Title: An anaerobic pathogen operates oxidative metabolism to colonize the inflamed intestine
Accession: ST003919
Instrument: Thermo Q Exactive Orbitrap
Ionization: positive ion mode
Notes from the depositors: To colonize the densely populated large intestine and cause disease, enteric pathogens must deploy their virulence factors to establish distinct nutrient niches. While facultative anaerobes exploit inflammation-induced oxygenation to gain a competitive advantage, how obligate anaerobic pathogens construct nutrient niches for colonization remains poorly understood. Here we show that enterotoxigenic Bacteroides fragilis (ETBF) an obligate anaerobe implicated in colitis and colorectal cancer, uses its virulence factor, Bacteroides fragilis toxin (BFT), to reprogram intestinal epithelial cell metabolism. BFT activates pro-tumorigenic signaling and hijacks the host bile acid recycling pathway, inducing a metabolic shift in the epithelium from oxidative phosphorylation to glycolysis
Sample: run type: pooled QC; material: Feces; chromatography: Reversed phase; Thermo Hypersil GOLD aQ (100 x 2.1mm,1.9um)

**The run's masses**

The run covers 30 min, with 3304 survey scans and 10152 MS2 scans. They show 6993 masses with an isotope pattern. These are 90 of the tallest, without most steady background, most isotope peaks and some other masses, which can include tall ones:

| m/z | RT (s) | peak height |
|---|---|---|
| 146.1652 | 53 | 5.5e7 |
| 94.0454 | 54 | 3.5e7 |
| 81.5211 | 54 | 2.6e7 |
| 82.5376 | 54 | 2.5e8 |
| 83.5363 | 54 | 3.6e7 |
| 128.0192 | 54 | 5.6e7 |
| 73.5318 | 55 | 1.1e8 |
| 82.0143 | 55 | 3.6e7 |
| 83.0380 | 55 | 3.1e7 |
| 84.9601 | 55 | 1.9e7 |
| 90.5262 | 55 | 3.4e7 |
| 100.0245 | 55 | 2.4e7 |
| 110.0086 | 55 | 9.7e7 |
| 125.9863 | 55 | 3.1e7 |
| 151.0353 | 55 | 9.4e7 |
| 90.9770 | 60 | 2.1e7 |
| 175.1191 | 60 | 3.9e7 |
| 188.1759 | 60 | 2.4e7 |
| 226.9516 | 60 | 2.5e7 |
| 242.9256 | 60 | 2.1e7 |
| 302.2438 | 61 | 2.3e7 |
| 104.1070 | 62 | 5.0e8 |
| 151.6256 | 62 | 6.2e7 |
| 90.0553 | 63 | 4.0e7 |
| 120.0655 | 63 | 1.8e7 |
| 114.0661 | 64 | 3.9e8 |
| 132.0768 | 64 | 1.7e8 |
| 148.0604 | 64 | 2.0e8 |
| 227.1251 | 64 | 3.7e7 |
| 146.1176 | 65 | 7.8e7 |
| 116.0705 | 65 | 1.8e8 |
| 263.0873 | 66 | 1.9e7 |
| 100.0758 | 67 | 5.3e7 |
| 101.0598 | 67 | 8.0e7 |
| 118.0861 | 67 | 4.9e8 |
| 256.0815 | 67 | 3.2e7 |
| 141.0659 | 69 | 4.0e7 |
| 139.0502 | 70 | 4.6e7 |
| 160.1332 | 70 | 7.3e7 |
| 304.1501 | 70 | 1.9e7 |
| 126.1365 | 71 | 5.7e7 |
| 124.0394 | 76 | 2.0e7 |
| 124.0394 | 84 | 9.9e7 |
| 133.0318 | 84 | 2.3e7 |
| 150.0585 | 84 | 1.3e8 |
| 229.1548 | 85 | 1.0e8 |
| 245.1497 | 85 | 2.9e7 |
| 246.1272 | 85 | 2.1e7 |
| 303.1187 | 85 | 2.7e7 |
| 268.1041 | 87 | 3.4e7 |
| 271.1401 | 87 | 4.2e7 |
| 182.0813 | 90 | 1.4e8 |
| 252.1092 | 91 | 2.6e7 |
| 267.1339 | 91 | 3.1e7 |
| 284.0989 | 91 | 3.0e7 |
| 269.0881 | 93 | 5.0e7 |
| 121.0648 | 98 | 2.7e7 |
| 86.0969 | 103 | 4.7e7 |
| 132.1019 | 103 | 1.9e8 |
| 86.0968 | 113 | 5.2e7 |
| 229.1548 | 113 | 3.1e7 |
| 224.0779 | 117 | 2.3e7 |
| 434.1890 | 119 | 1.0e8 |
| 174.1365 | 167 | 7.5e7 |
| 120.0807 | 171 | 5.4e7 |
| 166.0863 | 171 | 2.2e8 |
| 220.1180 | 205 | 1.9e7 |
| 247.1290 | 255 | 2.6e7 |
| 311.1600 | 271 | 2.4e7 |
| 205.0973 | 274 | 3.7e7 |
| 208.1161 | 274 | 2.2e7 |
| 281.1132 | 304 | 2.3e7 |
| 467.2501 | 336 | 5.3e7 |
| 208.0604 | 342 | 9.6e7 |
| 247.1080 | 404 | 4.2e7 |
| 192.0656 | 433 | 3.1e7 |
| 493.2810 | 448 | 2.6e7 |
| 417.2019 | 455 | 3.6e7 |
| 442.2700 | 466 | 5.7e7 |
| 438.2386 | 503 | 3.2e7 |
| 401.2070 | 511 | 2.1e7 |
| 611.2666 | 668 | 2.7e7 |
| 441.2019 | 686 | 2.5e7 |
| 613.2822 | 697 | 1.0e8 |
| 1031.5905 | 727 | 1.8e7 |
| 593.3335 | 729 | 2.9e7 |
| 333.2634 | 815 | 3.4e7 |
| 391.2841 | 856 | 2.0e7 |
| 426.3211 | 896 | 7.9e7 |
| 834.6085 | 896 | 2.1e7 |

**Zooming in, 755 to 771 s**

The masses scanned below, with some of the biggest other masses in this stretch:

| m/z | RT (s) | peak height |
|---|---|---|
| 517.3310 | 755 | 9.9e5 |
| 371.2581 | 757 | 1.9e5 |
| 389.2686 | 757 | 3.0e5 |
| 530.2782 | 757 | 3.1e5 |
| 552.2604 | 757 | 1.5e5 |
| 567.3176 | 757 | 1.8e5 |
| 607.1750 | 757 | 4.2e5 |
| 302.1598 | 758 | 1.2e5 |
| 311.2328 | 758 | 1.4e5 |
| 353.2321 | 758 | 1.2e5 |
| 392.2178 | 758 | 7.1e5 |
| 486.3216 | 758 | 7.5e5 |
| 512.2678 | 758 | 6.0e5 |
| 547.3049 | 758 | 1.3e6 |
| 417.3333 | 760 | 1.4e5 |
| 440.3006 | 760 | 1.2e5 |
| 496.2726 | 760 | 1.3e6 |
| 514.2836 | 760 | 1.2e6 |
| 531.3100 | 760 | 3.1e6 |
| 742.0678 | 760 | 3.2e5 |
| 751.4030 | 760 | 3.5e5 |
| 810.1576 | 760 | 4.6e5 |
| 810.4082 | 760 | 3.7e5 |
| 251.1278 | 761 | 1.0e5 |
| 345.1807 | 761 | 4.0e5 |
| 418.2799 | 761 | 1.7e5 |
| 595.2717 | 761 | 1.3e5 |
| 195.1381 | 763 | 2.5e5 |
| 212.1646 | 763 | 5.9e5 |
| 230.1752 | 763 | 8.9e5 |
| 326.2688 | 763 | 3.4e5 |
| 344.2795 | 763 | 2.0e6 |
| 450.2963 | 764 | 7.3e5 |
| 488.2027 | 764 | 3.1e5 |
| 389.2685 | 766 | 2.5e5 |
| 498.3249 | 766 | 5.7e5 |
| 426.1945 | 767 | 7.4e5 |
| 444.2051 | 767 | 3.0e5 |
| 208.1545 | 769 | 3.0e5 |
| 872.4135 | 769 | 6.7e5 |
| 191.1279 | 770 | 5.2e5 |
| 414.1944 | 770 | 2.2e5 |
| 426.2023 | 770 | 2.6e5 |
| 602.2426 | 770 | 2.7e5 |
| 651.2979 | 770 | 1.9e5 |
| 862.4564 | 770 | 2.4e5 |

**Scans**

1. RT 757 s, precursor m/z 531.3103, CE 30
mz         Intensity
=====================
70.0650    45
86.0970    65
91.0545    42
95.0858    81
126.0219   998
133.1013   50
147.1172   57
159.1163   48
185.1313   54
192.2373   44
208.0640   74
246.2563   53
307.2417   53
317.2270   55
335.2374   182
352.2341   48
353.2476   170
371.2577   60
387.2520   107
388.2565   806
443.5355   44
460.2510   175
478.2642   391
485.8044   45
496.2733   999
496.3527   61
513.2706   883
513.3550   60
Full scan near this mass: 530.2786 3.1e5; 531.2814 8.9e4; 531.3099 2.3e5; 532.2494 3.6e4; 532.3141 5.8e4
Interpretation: C26H47N2O7S+; most likely C26H43NO7S as [M+NH4]+. No structure assigned. Class: Steroids and steroid derivatives.
Peak assignments: 496.2733 = C26H42NO6S+ (loss of H2O + NH3); 478.2642 = C26H40NO5S+ (loss of 2 H2O + NH3); 460.2510 = C26H38NO4S+; 371.2577 = C24H35O3+; 352.2341 = C16H34NO7+; 208.0640 = C7H14NO4S+; 159.1163 = C12H15+; 147.1172 = C11H15+; 133.1013 = C10H13+; 126.0219 = C2H8NO3S+; 95.0858 = C7H11+; 91.0545 = C7H7+; 86.0970 = C5H12N+; 70.0650 = C4H8N+
Possible structures for C26H43NO7S [M+NH4]+ (probability): 7-oxo-taurodeoxycholate, CC(CCC(=O)NCCS(=O)(=O)O)C1CCC2C3C(=O)CC4CC(O)CCC4(C)C3CC(O)C12C (8%); CC(CCC(=O)NCCS(=O)(=O)O)C1CCC2C3C(=O)C(O)C4CC(O)CCC4(C)C3CCC12C (in silico) (5%); none of these (87%)

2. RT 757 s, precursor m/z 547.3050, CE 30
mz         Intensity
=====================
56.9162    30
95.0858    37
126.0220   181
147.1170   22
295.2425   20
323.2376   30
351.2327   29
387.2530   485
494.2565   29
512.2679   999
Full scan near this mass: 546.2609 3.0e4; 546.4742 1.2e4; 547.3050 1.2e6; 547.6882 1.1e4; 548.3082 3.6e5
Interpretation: Tentative composition C26H47N2O8S+.
Peak assignments: 512.2679 = C26H42NO7S+ (loss of H2O + NH3); 387.2530 = C24H35O4+; 126.0220 = C2H8NO3S+

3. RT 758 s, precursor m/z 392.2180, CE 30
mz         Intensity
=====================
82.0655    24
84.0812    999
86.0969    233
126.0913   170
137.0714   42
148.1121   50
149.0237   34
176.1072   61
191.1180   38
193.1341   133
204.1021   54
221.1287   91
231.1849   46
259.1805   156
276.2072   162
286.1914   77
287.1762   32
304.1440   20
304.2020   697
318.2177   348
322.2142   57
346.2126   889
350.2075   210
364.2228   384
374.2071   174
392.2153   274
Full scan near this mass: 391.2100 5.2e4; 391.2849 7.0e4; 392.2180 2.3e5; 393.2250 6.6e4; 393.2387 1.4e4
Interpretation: Tentative composition C20H30N3O5+.
Peak assignments: 392.2153 = C20H30N3O5+ precursor; 374.2071 = C20H28N3O4+ (loss of H2O); 364.2228 = C19H30N3O4+ (loss of CO); 350.2075 = C18H28N3O4+ (loss of C2H2O); 346.2126 = C19H28N3O3+ (loss of CH2O2); 318.2177 = C18H28N3O2+ (loss of C2H2O3); 304.2020 = C17H26N3O2+ (loss of C3H4O3); 286.1914 = C17H24N3O+; 276.2072 = C16H26N3O+; 259.1805 = C16H23N2O+; 231.1849 = C15H23N2+; 221.1287 = C12H17N2O2+; 204.1021 = C12H14NO2+; 193.1341 = C11H17N2O+; 176.1072 = C11H14NO+; 148.1121 = C10H14N+; 137.0714 = C7H9N2O+; 126.0913 = C7H12NO+; 86.0969 = C5H12N+; 84.0812 = C5H10N+

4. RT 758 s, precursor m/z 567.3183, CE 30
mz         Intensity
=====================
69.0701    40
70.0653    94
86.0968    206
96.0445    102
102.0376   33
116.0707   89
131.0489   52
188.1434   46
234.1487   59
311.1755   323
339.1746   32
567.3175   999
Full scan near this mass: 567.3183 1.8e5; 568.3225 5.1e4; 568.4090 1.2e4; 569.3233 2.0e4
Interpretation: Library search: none. Tentative formulas, best first: C31H43N4O6+, score 0.12. Small ions: 131.0489 C9H7O+, 116.0707 C5H10NO2+, 96.0445 C5H6NO+, 86.0968 C5H12N+, 70.0653 C4H8N+, 69.0701 C5H9+.

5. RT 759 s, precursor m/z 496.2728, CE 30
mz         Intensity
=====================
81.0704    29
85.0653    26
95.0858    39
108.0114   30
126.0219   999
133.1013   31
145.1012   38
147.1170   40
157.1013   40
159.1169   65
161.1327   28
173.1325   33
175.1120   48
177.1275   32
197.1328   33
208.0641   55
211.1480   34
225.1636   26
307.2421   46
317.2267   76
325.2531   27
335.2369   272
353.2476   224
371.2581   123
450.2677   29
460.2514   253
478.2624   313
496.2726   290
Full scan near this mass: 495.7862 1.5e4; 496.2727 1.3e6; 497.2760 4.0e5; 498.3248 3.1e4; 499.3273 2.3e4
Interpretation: Appears at about the same time as scan 1, and the two masses fit one molecule, C26H43NO7S, as [M+NH4]+ there and [M+H-H2O]+ here. The ion is then C26H42NO6S+.
Peak assignments: 496.2726 = C26H42NO6S+ precursor; 478.2624 = C26H40NO5S+ (loss of H2O); 460.2514 = C26H38NO4S+ (loss of 2 H2O); 371.2581 = C24H35O3+; 353.2476 = C24H33O2+; 335.2369 = C24H31O+; 317.2267 = C24H29+; 307.2421 = C23H31+; 208.0641 = C7H14NO4S+; 175.1120 = C12H15O+; 159.1169 = C12H15+; 147.1170 = C11H15+; 126.0219 = C2H8NO3S+

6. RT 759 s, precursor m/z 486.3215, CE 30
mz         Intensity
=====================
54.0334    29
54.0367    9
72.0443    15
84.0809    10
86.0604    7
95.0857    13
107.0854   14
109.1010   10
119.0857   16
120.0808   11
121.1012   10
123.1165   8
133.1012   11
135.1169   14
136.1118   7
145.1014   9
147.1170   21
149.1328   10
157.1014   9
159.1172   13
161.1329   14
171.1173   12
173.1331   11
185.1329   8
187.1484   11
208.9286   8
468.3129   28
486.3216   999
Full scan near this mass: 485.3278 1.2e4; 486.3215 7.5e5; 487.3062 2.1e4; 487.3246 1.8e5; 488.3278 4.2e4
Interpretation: C29H44NO5+; most likely C29H43NO5 as [M+H]+. No structure assigned.
Peak assignments: 486.3216 = C29H44NO5+ precursor; 187.1484 = C14H19+; 185.1329 = C14H17+; 173.1331 = C13H17+; 171.1173 = C13H15+; 161.1329 = C12H17+; 159.1172 = C12H15+; 157.1014 = C12H13+; 149.1328 = C11H17+; 147.1170 = C11H15+; 145.1014 = C11H13+; 136.1118 = C9H14N+; 135.1169 = C10H15+; 133.1012 = C10H13+; 123.1165 = C9H15+; 121.1012 = C9H13+; 120.0808 = C8H10N+; 119.0857 = C9H11+; 109.1010 = C8H13+; 107.0854 = C8H11+; 95.0857 = C7H11+; 86.0604 = C4H8NO+; 84.0809 = C5H10N+; 72.0443 = C3H6NO+; 54.0334 = C3H4N+

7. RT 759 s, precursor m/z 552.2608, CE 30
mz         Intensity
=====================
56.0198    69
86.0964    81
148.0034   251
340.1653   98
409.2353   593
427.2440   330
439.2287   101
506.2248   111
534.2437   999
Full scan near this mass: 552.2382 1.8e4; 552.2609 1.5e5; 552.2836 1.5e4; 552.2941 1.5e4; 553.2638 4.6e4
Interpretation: C26H43NNaO8S+; most likely C26H43NO8S as [M+Na]+. No structure assigned.

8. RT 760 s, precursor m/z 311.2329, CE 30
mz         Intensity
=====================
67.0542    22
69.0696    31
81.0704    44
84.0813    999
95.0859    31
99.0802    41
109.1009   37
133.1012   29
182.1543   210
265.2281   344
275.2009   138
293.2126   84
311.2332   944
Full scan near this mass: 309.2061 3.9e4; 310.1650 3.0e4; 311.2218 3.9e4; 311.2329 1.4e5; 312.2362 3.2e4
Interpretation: Ion formula C17H31N2O3+; adduct and structure open. Class: Carboxylic acids and derivatives.
Peak assignments: 311.2332 = C17H31N2O3+ precursor; 265.2281 = C16H29N2O+ (loss of CH2O2); 182.1543 = C11H20NO+; 99.0802 = C6H11O+; 84.0813 = C5H10N+; 81.0704 = C6H9+

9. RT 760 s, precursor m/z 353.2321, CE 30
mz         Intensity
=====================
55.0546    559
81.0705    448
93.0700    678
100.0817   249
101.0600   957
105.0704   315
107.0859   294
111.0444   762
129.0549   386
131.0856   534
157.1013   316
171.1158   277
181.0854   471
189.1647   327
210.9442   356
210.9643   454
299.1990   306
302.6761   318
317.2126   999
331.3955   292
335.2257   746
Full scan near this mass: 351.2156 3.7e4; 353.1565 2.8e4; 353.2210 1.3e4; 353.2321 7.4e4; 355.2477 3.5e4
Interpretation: Ion formula C20H33O5+; adduct and structure open.
Peak assignments: 189.1647 = C14H21+; 181.0854 = C10H13O3+; 157.1013 = C12H13+; 131.0856 = C10H11+; 129.0549 = C6H9O3+; 111.0444 = C6H7O2+; 107.0859 = C8H11+; 105.0704 = C8H9+; 101.0600 = C5H9O2+; 93.0700 = C7H9+; 81.0705 = C6H9+; 55.0546 = C4H7+
Possible structures for C20H32O5 [M+H]+ (probability): PGI2, CCCCCC(O)C=CC1C(O)CC2OC(=CCCCC(=O)O)CC21 (29%); none of these (71%)

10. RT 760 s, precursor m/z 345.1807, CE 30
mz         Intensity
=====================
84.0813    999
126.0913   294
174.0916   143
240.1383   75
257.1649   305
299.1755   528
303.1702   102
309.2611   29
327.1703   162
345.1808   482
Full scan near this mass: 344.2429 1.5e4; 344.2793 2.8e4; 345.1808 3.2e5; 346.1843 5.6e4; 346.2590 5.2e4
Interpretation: C19H25N2O4+; most likely C19H24N2O4 as [M+H]+. No structure assigned.
Peak assignments: 345.1808 = C19H25N2O4+ precursor; 327.1703 = C19H23N2O3+ (loss of H2O); 303.1702 = C17H23N2O3+ (loss of C2H2O); 299.1755 = C18H23N2O2+ (loss of CH2O2); 257.1649 = C16H21N2O+ (loss of C3H4O3); 240.1383 = C16H18NO+; 174.0916 = C11H12NO+; 126.0913 = C7H12NO+; 84.0813 = C5H10N+

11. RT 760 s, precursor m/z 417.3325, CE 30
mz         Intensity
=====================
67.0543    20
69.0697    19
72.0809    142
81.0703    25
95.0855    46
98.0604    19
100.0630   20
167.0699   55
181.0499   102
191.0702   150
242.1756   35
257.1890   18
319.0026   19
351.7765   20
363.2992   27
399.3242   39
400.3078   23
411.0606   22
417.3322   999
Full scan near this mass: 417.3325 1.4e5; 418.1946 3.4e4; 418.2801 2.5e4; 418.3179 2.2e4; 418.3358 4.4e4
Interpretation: Tentative composition C22H45N2O5+.
Peak assignments: 417.3322 = C22H45N2O5+ precursor; 242.1756 = C13H24NO3+; 191.0702 = C11H11O3+; 181.0499 = C9H9O4+; 167.0699 = C9H11O3+; 98.0604 = C5H8NO+; 95.0855 = C7H11+; 81.0703 = C6H9+; 72.0809 = C4H10N+; 69.0697 = C5H9+; 67.0543 = C5H7+

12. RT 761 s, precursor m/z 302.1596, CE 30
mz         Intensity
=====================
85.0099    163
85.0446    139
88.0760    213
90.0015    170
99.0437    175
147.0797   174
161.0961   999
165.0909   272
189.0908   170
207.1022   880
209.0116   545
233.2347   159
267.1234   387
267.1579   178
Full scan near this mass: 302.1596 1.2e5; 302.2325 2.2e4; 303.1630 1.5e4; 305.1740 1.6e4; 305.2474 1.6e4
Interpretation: Ion formula C14H24NO6+; adduct and structure open.
Peak assignments: 267.1234 = C14H19O5+ (loss of H2O + NH3); 207.1022 = C12H15O3+; 189.0908 = C12H13O2+; 165.0909 = C10H13O2+; 161.0961 = C11H13O+; 147.0797 = C10H11O+; 99.0437 = C5H7O2+

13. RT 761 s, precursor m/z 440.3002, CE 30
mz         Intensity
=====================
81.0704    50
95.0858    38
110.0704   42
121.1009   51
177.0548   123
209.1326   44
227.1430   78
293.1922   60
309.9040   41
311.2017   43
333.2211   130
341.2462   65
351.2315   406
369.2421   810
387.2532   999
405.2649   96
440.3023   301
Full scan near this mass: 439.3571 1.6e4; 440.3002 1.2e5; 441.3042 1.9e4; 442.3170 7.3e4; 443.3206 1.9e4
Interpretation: C24H42NO6+; most likely C24H38O6 as [M+NH4]+. No structure assigned. Class: Steroids and steroid derivatives.
Peak assignments: 440.3023 = C24H42NO6+ precursor; 405.2649 = C24H37O5+ (loss of H2O + NH3); 387.2532 = C24H35O4+ (loss of 2 H2O + NH3); 369.2421 = C24H33O3+; 351.2315 = C24H31O2+; 311.2017 = C21H27O2+; 227.1430 = C16H19O+; 209.1326 = C16H17+; 177.0548 = C10H9O3+; 121.1009 = C9H13+; 81.0704 = C6H9+

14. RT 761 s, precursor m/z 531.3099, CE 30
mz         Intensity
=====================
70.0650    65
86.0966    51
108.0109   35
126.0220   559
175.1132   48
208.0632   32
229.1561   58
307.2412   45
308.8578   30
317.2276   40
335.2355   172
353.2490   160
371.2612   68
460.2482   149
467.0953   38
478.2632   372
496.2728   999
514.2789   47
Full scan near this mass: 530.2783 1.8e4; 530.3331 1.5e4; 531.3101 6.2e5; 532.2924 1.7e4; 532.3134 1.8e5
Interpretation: C26H47N2O7S+; most likely C26H43NO7S as [M+NH4]+. No structure assigned. Class: Steroids and steroid derivatives.
Peak assignments: 496.2728 = C26H42NO6S+ (loss of H2O + NH3); 478.2632 = C26H40NO5S+ (loss of 2 H2O + NH3); 460.2482 = C23H40O7S+•; 371.2612 = C21H39O3S+; 353.2490 = C24H33O2+; 335.2355 = C16H35N2O3S+; 317.2276 = C24H29+; 307.2412 = C15H35N2O2S+; 126.0220 = C2H8NO3S+; 86.0966 = C5H12N+; 70.0650 = C4H8N+
Possible structures for C26H43NO7S [M+NH4]+ (probability): CC(CCC(=O)NCCS(=O)(=O)O)C1CCC2C3C(=O)C(O)C4CC(O)CCC4(C)C3CCC12C (in silico) (14%); 7-oxo-taurodeoxycholate, CC(CCC(=O)NCCS(=O)(=O)O)C1CCC2C3C(=O)CC4CC(O)CCC4(C)C3CC(O)C12C (14%); none of these (72%)

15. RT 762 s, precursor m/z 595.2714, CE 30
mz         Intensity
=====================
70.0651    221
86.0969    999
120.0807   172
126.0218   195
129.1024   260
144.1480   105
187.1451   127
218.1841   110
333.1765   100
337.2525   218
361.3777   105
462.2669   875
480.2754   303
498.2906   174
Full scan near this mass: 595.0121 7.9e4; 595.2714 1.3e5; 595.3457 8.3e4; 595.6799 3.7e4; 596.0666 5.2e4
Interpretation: Tentative composition C26H47N2O9S2+. Another ion of the same compound would help confirm this. The spectrum may be mixed.
Peak assignments: 187.1451 = C9H19N2O2+; 129.1024 = C6H13N2O+; 126.0218 = C2H8NO3S+; 120.0807 = C8H10N+; 86.0969 = C5H12N+; 70.0651 = C4H8N+

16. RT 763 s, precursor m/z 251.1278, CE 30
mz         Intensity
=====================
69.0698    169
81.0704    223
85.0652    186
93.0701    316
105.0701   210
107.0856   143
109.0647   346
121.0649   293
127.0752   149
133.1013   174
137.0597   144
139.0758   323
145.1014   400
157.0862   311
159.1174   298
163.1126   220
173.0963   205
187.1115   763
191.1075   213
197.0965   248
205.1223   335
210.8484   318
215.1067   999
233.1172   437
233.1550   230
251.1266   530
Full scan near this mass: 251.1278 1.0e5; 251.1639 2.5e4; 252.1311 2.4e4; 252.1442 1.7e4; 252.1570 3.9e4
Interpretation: Ion formula C14H19O4+; adduct and structure open.
Peak assignments: 251.1266 = C14H19O4+ precursor; 233.1172 = C14H17O3+ (loss of H2O); 215.1067 = C14H15O2+ (loss of 2 H2O); 205.1223 = C13H17O2+ (loss of CH2O2); 197.0965 = C14H13O+ (loss of 3 H2O); 191.1075 = C12H15O2+ (loss of C2H4O2); 187.1115 = C13H15O+ (loss of CH2O2 + H2O); 173.0963 = C12H13O+ (loss of C2H6O3); 163.1126 = C11H15O+ (loss of C3H4O3); 159.1174 = C12H15+ (loss of C2H4O4); 157.0862 = C8H13O3+ (loss of C6H6O); 145.1014 = C11H13+; 139.0758 = C8H11O2+; 137.0597 = C8H9O2+; 133.1013 = C10H13+; 127.0752 = C7H11O2+; 121.0649 = C8H9O+; 109.0647 = C7H9O+; 107.0856 = C8H11+; 105.0701 = C8H9+; 93.0701 = C7H9+; 85.0652 = C5H9O+; 81.0704 = C6H9+; 69.0698 = C5H9+

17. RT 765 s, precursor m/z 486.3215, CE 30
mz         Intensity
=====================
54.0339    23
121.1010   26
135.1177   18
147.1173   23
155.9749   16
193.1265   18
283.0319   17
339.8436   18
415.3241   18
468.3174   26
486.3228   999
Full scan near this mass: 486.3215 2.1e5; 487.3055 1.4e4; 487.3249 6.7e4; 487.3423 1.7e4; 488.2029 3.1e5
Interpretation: Tentative composition C29H44NO5+.

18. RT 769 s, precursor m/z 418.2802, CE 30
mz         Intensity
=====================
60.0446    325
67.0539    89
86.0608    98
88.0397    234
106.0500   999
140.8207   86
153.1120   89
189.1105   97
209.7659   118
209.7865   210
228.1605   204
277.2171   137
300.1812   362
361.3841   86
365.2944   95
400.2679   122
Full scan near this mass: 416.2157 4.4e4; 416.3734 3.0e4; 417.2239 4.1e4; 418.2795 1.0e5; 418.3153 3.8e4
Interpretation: C21H40NO7+; most likely C21H39NO7 as [M+H]+. No structure assigned.
Peak assignments: 300.1812 = C15H26NO5+; 277.2171 = C18H29O2+; 228.1605 = C12H22NO3+; 106.0500 = C3H8NO3+; 88.0397 = C3H6NO2+; 86.0608 = C4H8NO+; 67.0539 = C5H7+; 60.0446 = C2H6NO+

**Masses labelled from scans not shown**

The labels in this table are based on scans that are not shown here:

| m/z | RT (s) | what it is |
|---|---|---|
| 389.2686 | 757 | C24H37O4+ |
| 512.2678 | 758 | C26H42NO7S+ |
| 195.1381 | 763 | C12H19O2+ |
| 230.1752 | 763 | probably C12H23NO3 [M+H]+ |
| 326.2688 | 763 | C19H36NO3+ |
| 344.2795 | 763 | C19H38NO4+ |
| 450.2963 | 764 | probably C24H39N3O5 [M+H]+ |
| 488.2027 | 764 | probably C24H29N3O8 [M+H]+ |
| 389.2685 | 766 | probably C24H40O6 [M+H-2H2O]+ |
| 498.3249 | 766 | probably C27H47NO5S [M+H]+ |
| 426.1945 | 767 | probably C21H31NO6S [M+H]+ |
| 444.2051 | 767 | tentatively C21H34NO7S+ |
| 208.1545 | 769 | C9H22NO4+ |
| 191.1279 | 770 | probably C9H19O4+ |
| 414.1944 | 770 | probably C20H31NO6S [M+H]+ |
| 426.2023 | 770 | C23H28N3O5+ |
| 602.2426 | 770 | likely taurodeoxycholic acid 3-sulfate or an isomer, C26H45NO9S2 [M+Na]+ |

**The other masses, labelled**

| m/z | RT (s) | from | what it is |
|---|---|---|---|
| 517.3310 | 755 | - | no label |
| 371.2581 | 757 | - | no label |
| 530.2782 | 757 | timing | probably [M+H]+ of the molecule that gives 552.2604 (C26H43NO8S) |
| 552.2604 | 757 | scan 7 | probably C26H43NO8S [M+Na]+ |
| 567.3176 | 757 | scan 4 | no label |
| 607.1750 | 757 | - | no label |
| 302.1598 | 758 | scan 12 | C14H24NO6+ |
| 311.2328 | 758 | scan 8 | C17H31N2O3+ |
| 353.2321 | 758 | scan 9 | C20H33O5+ |
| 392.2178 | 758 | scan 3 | tentatively C20H30N3O5+ |
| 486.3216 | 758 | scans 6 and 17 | probably C29H43NO5 [M+H]+ |
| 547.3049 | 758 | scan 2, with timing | probably [M+NH4]+ of the molecule that gives 552.2604 (C26H43NO8S) |
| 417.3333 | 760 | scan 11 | tentatively C22H45N2O5+ |
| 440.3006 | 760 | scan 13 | probably C24H38O6 [M+NH4]+ |
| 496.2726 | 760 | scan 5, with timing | probably [M+H-H2O]+ of the molecule that gives 531.3100 (C26H43NO7S) |
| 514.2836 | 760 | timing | probably [M+H]+ of the molecule that gives 531.3100 (C26H43NO7S) |
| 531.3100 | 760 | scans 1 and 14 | probably C26H43NO7S [M+NH4]+ |
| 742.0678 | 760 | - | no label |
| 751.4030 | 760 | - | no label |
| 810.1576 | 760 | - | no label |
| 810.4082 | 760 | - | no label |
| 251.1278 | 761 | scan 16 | C14H19O4+ |
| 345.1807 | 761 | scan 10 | probably C19H24N2O4 [M+H]+ |
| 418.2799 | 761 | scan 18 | probably C21H39NO7 [M+H]+ |
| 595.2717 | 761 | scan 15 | tentatively C26H47N2O9S2+ (the spectrum may be mixed) |
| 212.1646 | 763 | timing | probably [M+H-H2O]+ of the molecule that gives 230.1752 (C12H23NO3) |
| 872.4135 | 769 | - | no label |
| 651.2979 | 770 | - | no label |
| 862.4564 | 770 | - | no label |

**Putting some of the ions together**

- At 757 s, 3 masses probably come from one molecule, C26H43NO8S: 552.2604 [M+Na]+, 530.2782 [M+H]+ and 547.3049 [M+NH4]+.
- At 760 s, 3 masses probably come from one molecule, C26H43NO7S: 531.3100 [M+NH4]+, 514.2836 [M+H]+ and 496.2726 [M+H-H2O]+.
- At 763 s, 2 masses probably come from one molecule, C12H23NO3: 230.1752 [M+H]+ and 212.1646 [M+H-H2O]+.